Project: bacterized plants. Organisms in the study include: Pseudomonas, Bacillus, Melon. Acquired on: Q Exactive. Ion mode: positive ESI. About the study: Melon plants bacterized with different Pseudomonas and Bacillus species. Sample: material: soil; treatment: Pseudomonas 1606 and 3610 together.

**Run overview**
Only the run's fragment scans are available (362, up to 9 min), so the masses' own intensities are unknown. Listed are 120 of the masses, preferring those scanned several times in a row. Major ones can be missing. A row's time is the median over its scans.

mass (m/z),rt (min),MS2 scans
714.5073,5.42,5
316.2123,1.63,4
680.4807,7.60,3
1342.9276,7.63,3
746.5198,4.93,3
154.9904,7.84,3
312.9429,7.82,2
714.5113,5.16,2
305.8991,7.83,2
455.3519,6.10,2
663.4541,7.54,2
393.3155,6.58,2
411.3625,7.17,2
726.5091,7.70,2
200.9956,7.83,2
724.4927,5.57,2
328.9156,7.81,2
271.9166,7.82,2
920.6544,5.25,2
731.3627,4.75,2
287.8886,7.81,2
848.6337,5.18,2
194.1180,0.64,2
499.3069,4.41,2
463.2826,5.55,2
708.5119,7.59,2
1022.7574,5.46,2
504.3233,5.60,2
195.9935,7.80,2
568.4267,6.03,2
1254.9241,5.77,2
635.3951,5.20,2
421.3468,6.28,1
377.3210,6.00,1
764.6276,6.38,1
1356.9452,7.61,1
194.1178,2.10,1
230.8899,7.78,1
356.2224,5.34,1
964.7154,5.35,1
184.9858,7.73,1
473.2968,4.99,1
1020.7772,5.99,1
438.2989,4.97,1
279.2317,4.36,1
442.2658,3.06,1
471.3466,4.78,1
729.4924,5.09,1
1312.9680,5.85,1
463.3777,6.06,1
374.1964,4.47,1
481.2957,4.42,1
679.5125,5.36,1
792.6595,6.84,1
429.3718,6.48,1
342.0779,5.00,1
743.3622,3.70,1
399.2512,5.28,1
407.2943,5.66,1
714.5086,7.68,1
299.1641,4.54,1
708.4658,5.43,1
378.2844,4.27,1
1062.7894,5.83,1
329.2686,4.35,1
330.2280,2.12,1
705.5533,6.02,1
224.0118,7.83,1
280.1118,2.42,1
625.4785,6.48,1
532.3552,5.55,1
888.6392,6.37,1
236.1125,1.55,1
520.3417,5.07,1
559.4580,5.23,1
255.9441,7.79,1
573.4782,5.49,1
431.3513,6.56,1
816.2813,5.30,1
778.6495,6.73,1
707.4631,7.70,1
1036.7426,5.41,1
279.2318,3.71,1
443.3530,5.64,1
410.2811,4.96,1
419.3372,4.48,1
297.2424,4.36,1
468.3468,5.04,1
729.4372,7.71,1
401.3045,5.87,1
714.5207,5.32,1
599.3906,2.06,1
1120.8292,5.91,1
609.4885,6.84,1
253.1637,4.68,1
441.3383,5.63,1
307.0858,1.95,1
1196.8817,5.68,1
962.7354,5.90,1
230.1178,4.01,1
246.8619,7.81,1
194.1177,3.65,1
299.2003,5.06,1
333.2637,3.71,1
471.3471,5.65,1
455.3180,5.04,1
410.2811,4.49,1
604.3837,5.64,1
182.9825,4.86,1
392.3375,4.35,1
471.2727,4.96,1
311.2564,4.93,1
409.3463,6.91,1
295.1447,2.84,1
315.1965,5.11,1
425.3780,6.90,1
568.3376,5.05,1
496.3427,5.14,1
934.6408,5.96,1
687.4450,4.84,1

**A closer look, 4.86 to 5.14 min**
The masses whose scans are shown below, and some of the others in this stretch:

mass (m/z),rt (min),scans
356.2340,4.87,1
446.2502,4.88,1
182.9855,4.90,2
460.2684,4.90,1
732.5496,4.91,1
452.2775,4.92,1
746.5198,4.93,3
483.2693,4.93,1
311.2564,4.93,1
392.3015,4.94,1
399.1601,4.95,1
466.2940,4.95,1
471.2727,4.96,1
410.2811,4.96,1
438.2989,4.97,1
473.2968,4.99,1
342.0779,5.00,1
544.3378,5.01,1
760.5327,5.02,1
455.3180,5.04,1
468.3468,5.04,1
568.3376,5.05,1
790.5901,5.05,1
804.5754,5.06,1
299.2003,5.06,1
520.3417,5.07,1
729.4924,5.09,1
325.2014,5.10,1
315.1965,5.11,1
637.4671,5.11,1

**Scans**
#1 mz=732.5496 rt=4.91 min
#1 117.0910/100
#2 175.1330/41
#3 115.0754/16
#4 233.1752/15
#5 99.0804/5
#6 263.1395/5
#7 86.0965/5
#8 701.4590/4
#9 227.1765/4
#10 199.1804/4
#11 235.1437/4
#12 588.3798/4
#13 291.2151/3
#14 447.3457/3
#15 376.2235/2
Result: [M+NH4]+ of C36H74O13, probably PPG (12), CC(O)COC(C)COC(C)COC(C)COC(C)COC(C)COC(C)COC(C)COC(C)COC(C)COC(C)COC(C)CO. Likely class: Organooxygen compounds.
Fragment ions: 233.1752 = C12H25O4+; 175.1330 = C9H19O3+; 117.0910 = C6H13O2+; 115.0754 = C6H11O2+; 99.0804 = C6H11O+
Chance of each structure for C36H74O13 [M+NH4]+: PPG (12), CC(O)COC(C)COC(C)COC(C)COC(C)COC(C)COC(C)COC(C)COC(C)COC(C)COC(C)COC(C)CO 0.87; not listed 0.13

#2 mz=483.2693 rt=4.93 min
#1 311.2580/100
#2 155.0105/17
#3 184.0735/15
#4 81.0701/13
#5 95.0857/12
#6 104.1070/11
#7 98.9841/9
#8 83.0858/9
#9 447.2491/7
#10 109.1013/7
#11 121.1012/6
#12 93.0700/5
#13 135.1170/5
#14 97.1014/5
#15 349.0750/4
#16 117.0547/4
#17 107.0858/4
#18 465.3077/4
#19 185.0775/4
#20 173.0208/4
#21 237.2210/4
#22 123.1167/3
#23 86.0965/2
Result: Ion C22H44O9P+, likely [M+H]+ of C22H43O9P; structure open. Likely class: Glycerophospholipids.
Fragment ions: 447.2491 = C22H40O7P+ loss of 2 H2O; 311.2580 = C19H35O3+; 155.0105 = C3H8O5P+; 135.1170 = C10H15+; 121.1012 = C9H13+; 117.0547 = C5H9O3+; 109.1013 = C8H13+; 98.9841 = H4O4P+; 97.1014 = C7H13+; 95.0857 = C7H11+; 93.0700 = C7H9+; 83.0858 = C6H11+; 81.0701 = C6H9+

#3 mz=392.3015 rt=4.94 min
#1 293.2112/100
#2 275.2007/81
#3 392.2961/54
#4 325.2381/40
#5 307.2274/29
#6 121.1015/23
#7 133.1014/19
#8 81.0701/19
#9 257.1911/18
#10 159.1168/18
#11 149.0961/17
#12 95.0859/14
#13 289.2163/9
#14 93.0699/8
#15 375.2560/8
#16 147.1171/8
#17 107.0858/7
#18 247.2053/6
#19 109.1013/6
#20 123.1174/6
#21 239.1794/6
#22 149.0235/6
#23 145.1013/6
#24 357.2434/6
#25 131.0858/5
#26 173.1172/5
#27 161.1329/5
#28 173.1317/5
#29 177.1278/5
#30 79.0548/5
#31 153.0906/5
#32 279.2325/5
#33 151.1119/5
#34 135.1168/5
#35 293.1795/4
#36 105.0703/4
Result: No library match. Candidate ion formulas, none certain: C20H42NO6+ 0.50. Assuming C20H42NO6+: fragment formulas: 325.2381 C19H33O4+, 307.2274 C19H31O3+, 293.2112 C18H29O3+, 289.2163 C19H29O2+, 279.2325 C18H31O2+, 275.2007 C18H27O2+, 247.2053 C17H27O+, 177.1278 C12H17O+, 173.1317 C13H17+, 173.1172 C9H17O3+, 161.1329 C12H17+, 159.1168 C12H15+, 153.0906 C9H13O2+, 151.1119 C10H15O+, 149.0961 C10H13O+, 147.1171 C11H15+, 145.1013 C11H13+, 135.1168 C10H15+, 133.1014 C10H13+, 131.0858 C10H11+, 123.1174 C9H15+, 121.1015 C9H13+, 109.1013 C8H13+, 107.0858 C8H11+, 105.0703 C8H9+, 95.0859 C7H11+, 93.0699 C7H9+, 81.0701 C6H9+, 79.0548 C6H7+.

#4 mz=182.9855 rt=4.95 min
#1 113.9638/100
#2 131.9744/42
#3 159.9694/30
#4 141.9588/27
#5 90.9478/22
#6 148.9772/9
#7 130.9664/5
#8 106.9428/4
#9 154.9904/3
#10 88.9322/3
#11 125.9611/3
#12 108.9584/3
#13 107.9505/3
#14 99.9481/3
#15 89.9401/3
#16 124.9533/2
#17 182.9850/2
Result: Reads as inorganic or metal-containing ion.

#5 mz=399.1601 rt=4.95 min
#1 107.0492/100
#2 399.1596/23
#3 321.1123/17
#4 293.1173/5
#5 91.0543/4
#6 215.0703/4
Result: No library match. Candidate ion formulas, none certain: C26H23O4+ 0.46. Losses from the precursor: C6H6 to 321.1123.

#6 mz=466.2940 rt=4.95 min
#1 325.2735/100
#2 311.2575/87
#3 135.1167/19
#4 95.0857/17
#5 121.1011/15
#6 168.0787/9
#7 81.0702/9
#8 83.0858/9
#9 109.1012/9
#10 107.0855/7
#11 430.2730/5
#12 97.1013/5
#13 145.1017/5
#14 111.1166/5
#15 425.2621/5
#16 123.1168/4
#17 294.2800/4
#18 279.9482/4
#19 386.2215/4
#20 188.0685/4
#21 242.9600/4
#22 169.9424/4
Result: Lipid: LPE 17:1 (C22H44NO7P, [M+H]+). Double-bond position and branching are not determined.
Fragment ions: 430.2730 = C22H41NO5P+ loss of 2 H2O; 325.2735 = C20H37O3+; 311.2575 = C19H35O3+; 294.2800 = C19H36NO+; 188.0685 = C4H15NO5P+; 168.0787 = C5H15NO3P+; 145.1017 = C11H13+; 135.1167 = C10H15+; 123.1168 = C9H15+; 121.1011 = C9H13+; 111.1166 = C8H15+; 109.1012 = C8H13+; 107.0855 = C8H11+; 97.1013 = C7H13+; 95.0857 = C7H11+; 83.0858 = C6H11+; 81.0702 = C6H9+

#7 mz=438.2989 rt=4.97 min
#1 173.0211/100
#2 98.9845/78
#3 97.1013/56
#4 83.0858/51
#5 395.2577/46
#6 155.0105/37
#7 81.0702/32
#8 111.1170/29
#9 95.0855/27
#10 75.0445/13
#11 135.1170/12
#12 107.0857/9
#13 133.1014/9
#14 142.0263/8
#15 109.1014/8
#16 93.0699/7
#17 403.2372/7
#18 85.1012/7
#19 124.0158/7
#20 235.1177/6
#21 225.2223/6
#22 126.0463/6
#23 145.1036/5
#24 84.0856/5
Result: The ion is C21H45NO6P+.
Fragment ions: 395.2577 = C19H40O6P+ loss of C2H5N; 225.2223 = C15H29O+; 173.0211 = C3H10O6P+; 155.0105 = C3H8O5P+; 142.0263 = C2H9NO4P+; 135.1170 = C10H15+; 133.1014 = C10H13+; 124.0158 = C2H7NO3P+; 111.1170 = C8H15+; 109.1014 = C8H13+; 107.0857 = C8H11+; 98.9845 = H4O4P+; 97.1013 = C7H13+; 95.0855 = C7H11+; 93.0699 = C7H9+; 85.1012 = C6H13+; 83.0858 = C6H11+; 81.0702 = C6H9+; 75.0445 = C3H7O2+

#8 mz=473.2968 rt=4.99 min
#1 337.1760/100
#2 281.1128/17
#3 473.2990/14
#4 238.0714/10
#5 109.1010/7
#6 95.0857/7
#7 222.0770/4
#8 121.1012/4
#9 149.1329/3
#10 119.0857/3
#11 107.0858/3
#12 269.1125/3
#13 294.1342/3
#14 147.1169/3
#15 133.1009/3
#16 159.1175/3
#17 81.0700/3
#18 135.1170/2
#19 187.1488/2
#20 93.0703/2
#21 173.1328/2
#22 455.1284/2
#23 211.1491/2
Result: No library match. No formula scored well. Low-mass fragments fit 109.1010 C8H13+, 95.0857 C7H11+.

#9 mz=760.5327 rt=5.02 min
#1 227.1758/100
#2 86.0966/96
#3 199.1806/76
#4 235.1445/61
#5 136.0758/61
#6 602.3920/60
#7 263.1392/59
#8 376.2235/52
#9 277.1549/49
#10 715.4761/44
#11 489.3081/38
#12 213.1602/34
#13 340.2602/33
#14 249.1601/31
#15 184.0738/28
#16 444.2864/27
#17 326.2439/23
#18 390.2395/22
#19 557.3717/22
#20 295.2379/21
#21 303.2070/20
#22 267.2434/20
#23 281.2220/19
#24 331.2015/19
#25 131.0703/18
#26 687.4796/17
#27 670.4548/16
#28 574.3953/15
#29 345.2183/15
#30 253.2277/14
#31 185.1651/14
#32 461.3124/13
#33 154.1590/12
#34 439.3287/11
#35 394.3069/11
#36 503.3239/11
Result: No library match. No formula scored well. Losses from the precursor: C2H7N to 715.4761. Low-mass fragments fit 154.1590 C10H20N+, 86.0966 C5H12N+.

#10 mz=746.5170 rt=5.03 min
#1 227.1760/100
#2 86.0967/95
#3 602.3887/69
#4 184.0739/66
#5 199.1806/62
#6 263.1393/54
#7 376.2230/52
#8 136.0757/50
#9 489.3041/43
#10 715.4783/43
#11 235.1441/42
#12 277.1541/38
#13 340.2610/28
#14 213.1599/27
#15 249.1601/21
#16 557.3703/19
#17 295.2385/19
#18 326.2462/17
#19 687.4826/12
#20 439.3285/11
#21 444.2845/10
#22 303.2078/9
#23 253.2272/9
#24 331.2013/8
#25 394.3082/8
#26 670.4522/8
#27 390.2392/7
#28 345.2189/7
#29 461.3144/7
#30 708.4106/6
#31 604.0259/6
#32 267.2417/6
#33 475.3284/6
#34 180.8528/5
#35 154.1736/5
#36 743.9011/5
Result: Level 4: C43H73NO7P+.
Fragment ions: 390.2392 = C19H37NO5P+; 376.2230 = C18H35NO5P+; 345.2189 = C18H34O4P+; 340.2610 = C16H39NO4P+; 303.2078 = C16H32O3P+; 295.2385 = C15H36O3P+; 263.1393 = C12H24O4P+; 249.1601 = C12H26O3P+; 184.0739 = C5H15NO4P+; 136.0757 = C8H10NO+; 86.0967 = C5H12N+

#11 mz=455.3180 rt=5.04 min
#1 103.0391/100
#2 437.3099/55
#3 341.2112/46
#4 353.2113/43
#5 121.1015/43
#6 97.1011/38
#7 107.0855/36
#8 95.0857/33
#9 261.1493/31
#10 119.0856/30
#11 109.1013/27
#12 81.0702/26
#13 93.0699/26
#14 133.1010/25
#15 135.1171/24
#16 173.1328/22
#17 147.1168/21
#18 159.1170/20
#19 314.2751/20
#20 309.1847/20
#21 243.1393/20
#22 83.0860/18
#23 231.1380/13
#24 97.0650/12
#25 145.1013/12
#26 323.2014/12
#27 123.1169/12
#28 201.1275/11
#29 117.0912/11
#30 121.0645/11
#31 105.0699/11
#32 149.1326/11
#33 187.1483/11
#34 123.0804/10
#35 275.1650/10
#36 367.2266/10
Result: The ion is C29H43O4+.
Fragment ions: 367.2266 = C24H31O3+ loss of C5H12O; 353.2113 = C23H29O3+; 341.2112 = C22H29O3+; 323.2014 = C22H27O2+; 309.1847 = C21H25O2+; 275.1650 = C17H23O3+; 261.1493 = C16H21O3+; 243.1393 = C16H19O2+; 231.1380 = C15H19O2+; 201.1275 = C14H17O+; 187.1483 = C14H19+; 173.1328 = C13H17+; 159.1170 = C12H15+; 149.1326 = C11H17+; 147.1168 = C11H15+; 145.1013 = C11H13+; 135.1171 = C10H15+; 133.1010 = C10H13+; 123.1169 = C9H15+; 123.0804 = C8H11O+; 121.1015 = C9H13+; 121.0645 = C8H9O+; 119.0856 = C9H11+; 117.0912 = C6H13O2+; 109.1013 = C8H13+; 107.0855 = C8H11+; 105.0699 = C8H9+; 103.0391 = C4H7O3+; 97.1011 = C7H13+; 97.0650 = C6H9O+; 95.0857 = C7H11+; 93.0699 = C7H9+; 83.0860 = C6H11+; 81.0702 = C6H9+

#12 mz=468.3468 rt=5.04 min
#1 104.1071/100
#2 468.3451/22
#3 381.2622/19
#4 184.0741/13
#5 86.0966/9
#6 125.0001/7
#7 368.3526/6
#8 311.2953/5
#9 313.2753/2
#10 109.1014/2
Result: A weak lead: LPC O-15:0, C23H50NO6P, [M+H]+. The call may need more than this one scan.
Fragment ions: 468.3451 = C23H51NO6P+ (precursor); 368.3526 = C23H46NO2+; 311.2953 = C20H39O2+; 184.0741 = C5H15NO4P+; 125.0001 = C2H6O4P+; 104.1071 = C5H14NO+; 86.0966 = C5H12N+

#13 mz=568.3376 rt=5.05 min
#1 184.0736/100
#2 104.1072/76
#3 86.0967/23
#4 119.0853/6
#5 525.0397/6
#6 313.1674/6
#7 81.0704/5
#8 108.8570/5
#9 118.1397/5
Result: lysophosphatidylcholine; LPC 22:6; C30H50NO7P; [M+H]+.
Fragment ions: 184.0736 = C5H15NO4P+; 119.0853 = C9H11+; 104.1072 = C5H14NO+; 86.0967 = C5H12N+; 81.0704 = C6H9+

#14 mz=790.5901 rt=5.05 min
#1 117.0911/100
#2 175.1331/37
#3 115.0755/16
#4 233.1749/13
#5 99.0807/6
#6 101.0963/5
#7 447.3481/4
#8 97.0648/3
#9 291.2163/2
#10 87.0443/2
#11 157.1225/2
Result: [M+NH4]+ of C39H80O14, probably CC(O)COC(C)COC(C)COC(C)COC(C)COC(C)COC(C)COC(C)COC(C)COC(C)COC(C)COC(C)COC(C)CO.
Fragment ions: 233.1749 = C12H25O4+; 175.1331 = C9H19O3+; 117.0911 = C6H13O2+; 115.0755 = C6H11O2+; 101.0963 = C6H13O+; 99.0807 = C6H11O+
Chance of each structure for C39H80O14 [M+NH4]+: CC(O)COC(C)COC(C)COC(C)COC(C)COC(C)COC(C)COC(C)COC(C)COC(C)COC(C)COC(C)COC(C)CO 0.76; not listed 0.24

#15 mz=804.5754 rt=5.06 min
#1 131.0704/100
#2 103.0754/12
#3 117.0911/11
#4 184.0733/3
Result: Ion formula probably C39H82NO15+.
Fragment ions: 131.0704 = C6H11O3+; 117.0911 = C6H13O2+; 103.0754 = C5H11O2+
Chance of each structure for C39H78O15 [M+NH4]+: CC(O)COC(C)COC(C)COC(C)COC(C)COC(C)COC(C)COC(C)COC(C)COC(C)COC(C)COC(C)COCCC(=O)O 0.08; CC(O)COC(C)COC(C)COC(C)COC(C)COC(C)COC(C)COC(C)COC(C)COC(C)COC(C)COC(C)COC(C)C(=O)O (in silico) 0.06; not listed 0.86

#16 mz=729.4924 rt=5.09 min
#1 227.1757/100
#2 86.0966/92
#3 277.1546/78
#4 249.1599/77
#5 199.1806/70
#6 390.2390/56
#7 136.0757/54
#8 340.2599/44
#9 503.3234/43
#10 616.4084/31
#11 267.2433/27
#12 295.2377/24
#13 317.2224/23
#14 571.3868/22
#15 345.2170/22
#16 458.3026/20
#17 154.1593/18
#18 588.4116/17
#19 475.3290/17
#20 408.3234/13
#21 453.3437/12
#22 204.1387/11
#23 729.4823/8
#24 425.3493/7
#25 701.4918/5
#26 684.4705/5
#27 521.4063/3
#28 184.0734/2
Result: Ion C39H65N6O7+, likely [M+H]+ of C39H64N6O7; structure open. Likely class: Carboxylic acids and derivatives.
Fragment ions: 684.4705 = C38H62N5O6+ loss of CH3NO; 588.4116 = C32H54N5O5+; 503.3234 = C27H43N4O5+; 475.3290 = C26H43N4O4+; 458.3026 = C26H40N3O4+; 453.3437 = C24H45N4O4+; 425.3493 = C23H45N4O3+; 408.3234 = C23H42N3O3+; 390.2390 = C21H32N3O4+; 345.2170 = C20H29N2O3+; 340.2599 = C18H34N3O3+; 317.2224 = C19H29N2O2+; 295.2377 = C17H31N2O2+; 277.1546 = C15H21N2O3+; 267.2433 = C16H31N2O+; 249.1599 = C14H21N2O2+; 227.1757 = C12H23N2O2+; 204.1387 = C13H18NO+; 199.1806 = C11H23N2O+; 154.1593 = C10H20N+; 136.0757 = C8H10NO+; 86.0966 = C5H12N+

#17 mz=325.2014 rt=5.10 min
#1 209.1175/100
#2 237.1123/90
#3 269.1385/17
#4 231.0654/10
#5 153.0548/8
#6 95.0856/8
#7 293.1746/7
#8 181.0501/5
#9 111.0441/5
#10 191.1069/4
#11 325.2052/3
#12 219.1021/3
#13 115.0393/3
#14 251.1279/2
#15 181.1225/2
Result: Ion C18H29O5+, likely [M+H]+ of C18H28O5; structure open.
Fragment ions: 293.1746 = C17H25O4+ loss of CH4O; 269.1385 = C14H21O5+ loss of C4H8; 237.1123 = C13H17O4+ loss of C5H12O; 209.1175 = C12H17O3+; 191.1069 = C12H15O2+; 181.0501 = C9H9O4+; 153.0548 = C8H9O3+; 111.0441 = C6H7O2+; 95.0856 = C7H11+

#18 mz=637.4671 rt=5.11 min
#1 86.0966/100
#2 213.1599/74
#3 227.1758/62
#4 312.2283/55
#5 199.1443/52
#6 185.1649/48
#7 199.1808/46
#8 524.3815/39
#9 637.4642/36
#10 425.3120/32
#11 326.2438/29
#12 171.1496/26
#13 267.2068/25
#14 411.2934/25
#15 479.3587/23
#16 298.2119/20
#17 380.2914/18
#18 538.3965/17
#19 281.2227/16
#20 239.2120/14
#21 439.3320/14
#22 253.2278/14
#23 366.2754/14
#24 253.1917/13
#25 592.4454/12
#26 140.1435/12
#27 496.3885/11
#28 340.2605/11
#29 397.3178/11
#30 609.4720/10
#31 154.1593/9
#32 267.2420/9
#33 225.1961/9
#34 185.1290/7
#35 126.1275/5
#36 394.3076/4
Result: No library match. No formula scored well. Losses from the precursor: CO to 609.4720, CH3NO to 592.4454. Low-mass fragments fit 154.1593 C10H20N+, 140.1435 C9H18N+, 86.0966 C5H12N+.

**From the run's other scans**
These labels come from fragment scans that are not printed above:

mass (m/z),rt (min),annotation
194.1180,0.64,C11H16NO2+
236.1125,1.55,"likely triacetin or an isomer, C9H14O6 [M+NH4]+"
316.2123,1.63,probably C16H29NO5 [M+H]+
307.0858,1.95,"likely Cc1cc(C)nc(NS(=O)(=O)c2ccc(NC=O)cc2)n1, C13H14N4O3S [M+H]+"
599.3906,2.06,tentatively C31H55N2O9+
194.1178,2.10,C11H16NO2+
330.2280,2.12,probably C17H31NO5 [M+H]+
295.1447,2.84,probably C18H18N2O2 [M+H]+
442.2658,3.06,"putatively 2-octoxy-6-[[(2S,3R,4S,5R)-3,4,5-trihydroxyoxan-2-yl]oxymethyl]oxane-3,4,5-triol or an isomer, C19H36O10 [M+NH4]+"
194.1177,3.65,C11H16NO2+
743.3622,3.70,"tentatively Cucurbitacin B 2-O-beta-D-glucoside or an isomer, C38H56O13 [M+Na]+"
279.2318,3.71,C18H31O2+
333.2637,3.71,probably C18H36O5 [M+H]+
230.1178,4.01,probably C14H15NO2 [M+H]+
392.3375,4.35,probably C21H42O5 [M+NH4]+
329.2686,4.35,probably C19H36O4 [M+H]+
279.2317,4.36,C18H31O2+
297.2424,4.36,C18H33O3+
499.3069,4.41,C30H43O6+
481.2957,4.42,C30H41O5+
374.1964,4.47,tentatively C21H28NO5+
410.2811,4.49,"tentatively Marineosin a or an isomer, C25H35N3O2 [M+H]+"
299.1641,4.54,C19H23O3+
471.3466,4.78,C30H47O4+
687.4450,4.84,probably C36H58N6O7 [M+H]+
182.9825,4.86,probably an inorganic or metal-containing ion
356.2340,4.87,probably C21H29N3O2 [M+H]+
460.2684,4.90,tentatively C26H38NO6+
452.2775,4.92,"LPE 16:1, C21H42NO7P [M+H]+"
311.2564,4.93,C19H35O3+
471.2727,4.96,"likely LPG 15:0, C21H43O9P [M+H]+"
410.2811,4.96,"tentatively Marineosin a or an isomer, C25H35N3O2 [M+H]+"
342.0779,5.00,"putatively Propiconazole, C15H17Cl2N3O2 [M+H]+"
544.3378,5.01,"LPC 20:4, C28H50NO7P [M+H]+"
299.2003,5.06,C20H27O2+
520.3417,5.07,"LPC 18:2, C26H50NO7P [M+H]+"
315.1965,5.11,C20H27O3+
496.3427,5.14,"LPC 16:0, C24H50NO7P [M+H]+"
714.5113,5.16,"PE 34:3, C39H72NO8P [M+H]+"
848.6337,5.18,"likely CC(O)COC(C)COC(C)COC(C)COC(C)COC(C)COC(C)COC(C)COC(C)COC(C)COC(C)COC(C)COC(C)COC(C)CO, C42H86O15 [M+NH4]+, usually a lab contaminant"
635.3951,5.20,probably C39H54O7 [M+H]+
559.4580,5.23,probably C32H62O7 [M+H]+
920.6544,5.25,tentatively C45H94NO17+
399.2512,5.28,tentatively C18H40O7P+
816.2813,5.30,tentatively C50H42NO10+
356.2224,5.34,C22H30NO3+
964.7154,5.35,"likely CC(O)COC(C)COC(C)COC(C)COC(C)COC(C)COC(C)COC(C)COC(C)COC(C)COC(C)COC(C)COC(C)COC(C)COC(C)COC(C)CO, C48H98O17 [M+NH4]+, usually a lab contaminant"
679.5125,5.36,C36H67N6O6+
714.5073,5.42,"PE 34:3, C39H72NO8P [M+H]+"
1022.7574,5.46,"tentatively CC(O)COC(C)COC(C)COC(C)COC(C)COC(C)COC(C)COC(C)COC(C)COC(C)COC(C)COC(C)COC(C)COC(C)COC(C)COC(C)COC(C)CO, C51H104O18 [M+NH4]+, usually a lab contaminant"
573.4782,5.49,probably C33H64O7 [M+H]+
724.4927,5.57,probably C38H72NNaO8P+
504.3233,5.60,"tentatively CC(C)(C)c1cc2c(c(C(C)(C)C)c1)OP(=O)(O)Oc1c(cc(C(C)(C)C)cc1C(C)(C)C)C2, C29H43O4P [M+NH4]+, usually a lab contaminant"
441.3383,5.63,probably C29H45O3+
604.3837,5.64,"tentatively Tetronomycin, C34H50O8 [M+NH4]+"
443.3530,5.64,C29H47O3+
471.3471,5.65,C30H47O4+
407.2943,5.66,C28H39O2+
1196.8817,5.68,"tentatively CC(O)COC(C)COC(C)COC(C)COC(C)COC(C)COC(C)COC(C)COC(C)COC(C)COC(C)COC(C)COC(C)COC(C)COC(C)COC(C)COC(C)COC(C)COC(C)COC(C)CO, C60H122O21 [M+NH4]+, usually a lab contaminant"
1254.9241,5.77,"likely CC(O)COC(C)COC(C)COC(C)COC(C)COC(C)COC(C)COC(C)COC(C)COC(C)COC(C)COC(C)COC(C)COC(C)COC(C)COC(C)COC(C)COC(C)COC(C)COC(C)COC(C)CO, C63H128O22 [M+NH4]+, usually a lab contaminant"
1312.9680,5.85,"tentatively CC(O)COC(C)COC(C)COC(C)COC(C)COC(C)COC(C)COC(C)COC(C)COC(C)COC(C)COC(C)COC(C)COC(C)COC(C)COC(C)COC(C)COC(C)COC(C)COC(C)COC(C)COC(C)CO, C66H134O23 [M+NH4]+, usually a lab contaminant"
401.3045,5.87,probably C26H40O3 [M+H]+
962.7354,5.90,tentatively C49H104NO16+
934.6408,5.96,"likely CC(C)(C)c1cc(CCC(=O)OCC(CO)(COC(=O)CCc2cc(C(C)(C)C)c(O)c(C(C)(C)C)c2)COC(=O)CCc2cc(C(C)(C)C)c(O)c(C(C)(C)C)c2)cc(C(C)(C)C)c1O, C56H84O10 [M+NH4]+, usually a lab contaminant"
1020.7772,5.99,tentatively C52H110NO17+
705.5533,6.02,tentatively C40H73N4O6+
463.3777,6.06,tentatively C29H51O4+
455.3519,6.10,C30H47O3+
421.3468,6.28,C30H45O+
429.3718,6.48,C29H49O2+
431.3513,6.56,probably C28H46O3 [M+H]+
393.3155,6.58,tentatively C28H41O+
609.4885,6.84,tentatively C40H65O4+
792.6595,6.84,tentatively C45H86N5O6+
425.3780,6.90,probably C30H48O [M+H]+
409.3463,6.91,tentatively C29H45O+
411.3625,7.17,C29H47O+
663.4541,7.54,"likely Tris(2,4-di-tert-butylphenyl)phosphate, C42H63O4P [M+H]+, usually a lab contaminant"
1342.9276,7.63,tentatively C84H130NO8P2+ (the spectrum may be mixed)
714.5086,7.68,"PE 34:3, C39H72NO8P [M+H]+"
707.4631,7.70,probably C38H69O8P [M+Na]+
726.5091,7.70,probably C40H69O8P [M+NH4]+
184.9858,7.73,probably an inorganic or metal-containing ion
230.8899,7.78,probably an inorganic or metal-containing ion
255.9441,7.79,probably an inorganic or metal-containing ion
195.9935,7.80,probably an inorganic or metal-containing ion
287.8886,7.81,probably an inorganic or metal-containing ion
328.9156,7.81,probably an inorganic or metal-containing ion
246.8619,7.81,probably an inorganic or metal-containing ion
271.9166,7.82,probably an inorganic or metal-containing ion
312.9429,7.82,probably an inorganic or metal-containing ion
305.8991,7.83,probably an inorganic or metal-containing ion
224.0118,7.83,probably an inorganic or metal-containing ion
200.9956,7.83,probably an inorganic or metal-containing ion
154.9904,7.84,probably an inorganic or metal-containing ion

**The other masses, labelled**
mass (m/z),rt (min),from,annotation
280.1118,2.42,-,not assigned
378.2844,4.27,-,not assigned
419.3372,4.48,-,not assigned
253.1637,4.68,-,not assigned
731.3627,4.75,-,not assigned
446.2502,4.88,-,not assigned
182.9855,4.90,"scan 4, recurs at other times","probably an inorganic or metal-containing ion (perhaps background, or a peak's tail)"
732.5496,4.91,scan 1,"likely PPG (12), C36H74O13 [M+NH4]+, usually a lab contaminant"
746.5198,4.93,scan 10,C43H73NO7P+
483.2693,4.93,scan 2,probably C22H43O9P [M+H]+
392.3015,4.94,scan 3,not assigned
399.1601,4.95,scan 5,not assigned
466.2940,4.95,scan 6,"LPE 17:1, C22H44NO7P [M+H]+"
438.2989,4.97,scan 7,C21H45NO6P+
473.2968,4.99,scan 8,not assigned
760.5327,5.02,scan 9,not assigned
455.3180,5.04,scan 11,C29H43O4+
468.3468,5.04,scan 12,"tentatively LPC O-15:0, C23H50NO6P [M+H]+"
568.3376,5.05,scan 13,"LPC 22:6, C30H50NO7P [M+H]+"
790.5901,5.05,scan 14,"likely CC(O)COC(C)COC(C)COC(C)COC(C)COC(C)COC(C)COC(C)COC(C)COC(C)COC(C)COC(C)COC(C)CO, C39H80O14 [M+NH4]+, usually a lab contaminant"
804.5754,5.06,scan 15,tentatively C39H82NO15+
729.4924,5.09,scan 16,probably C39H64N6O7 [M+H]+
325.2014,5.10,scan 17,probably C18H28O5 [M+H]+
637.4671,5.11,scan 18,not assigned
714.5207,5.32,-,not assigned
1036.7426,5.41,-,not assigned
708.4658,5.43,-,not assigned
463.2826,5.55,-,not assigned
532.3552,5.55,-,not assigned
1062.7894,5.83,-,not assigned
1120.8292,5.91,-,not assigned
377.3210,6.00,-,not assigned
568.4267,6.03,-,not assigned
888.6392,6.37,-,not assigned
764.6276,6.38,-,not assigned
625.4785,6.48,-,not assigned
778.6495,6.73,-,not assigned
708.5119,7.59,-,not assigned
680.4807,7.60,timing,"probably [M+NH4]+ of the molecule that gives 663.4541 (likely Tris(2,4-di-tert-butylphenyl)phosphate), usually a lab contaminant"
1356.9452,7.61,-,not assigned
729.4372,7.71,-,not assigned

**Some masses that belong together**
- At 7.54 min, 2 masses probably come from one molecule, likely Tris(2,4-di-tert-butylphenyl)phosphate (C42H63O4P), usually a lab contaminant: 663.4541 [M+H]+ and 680.4807 [M+NH4]+.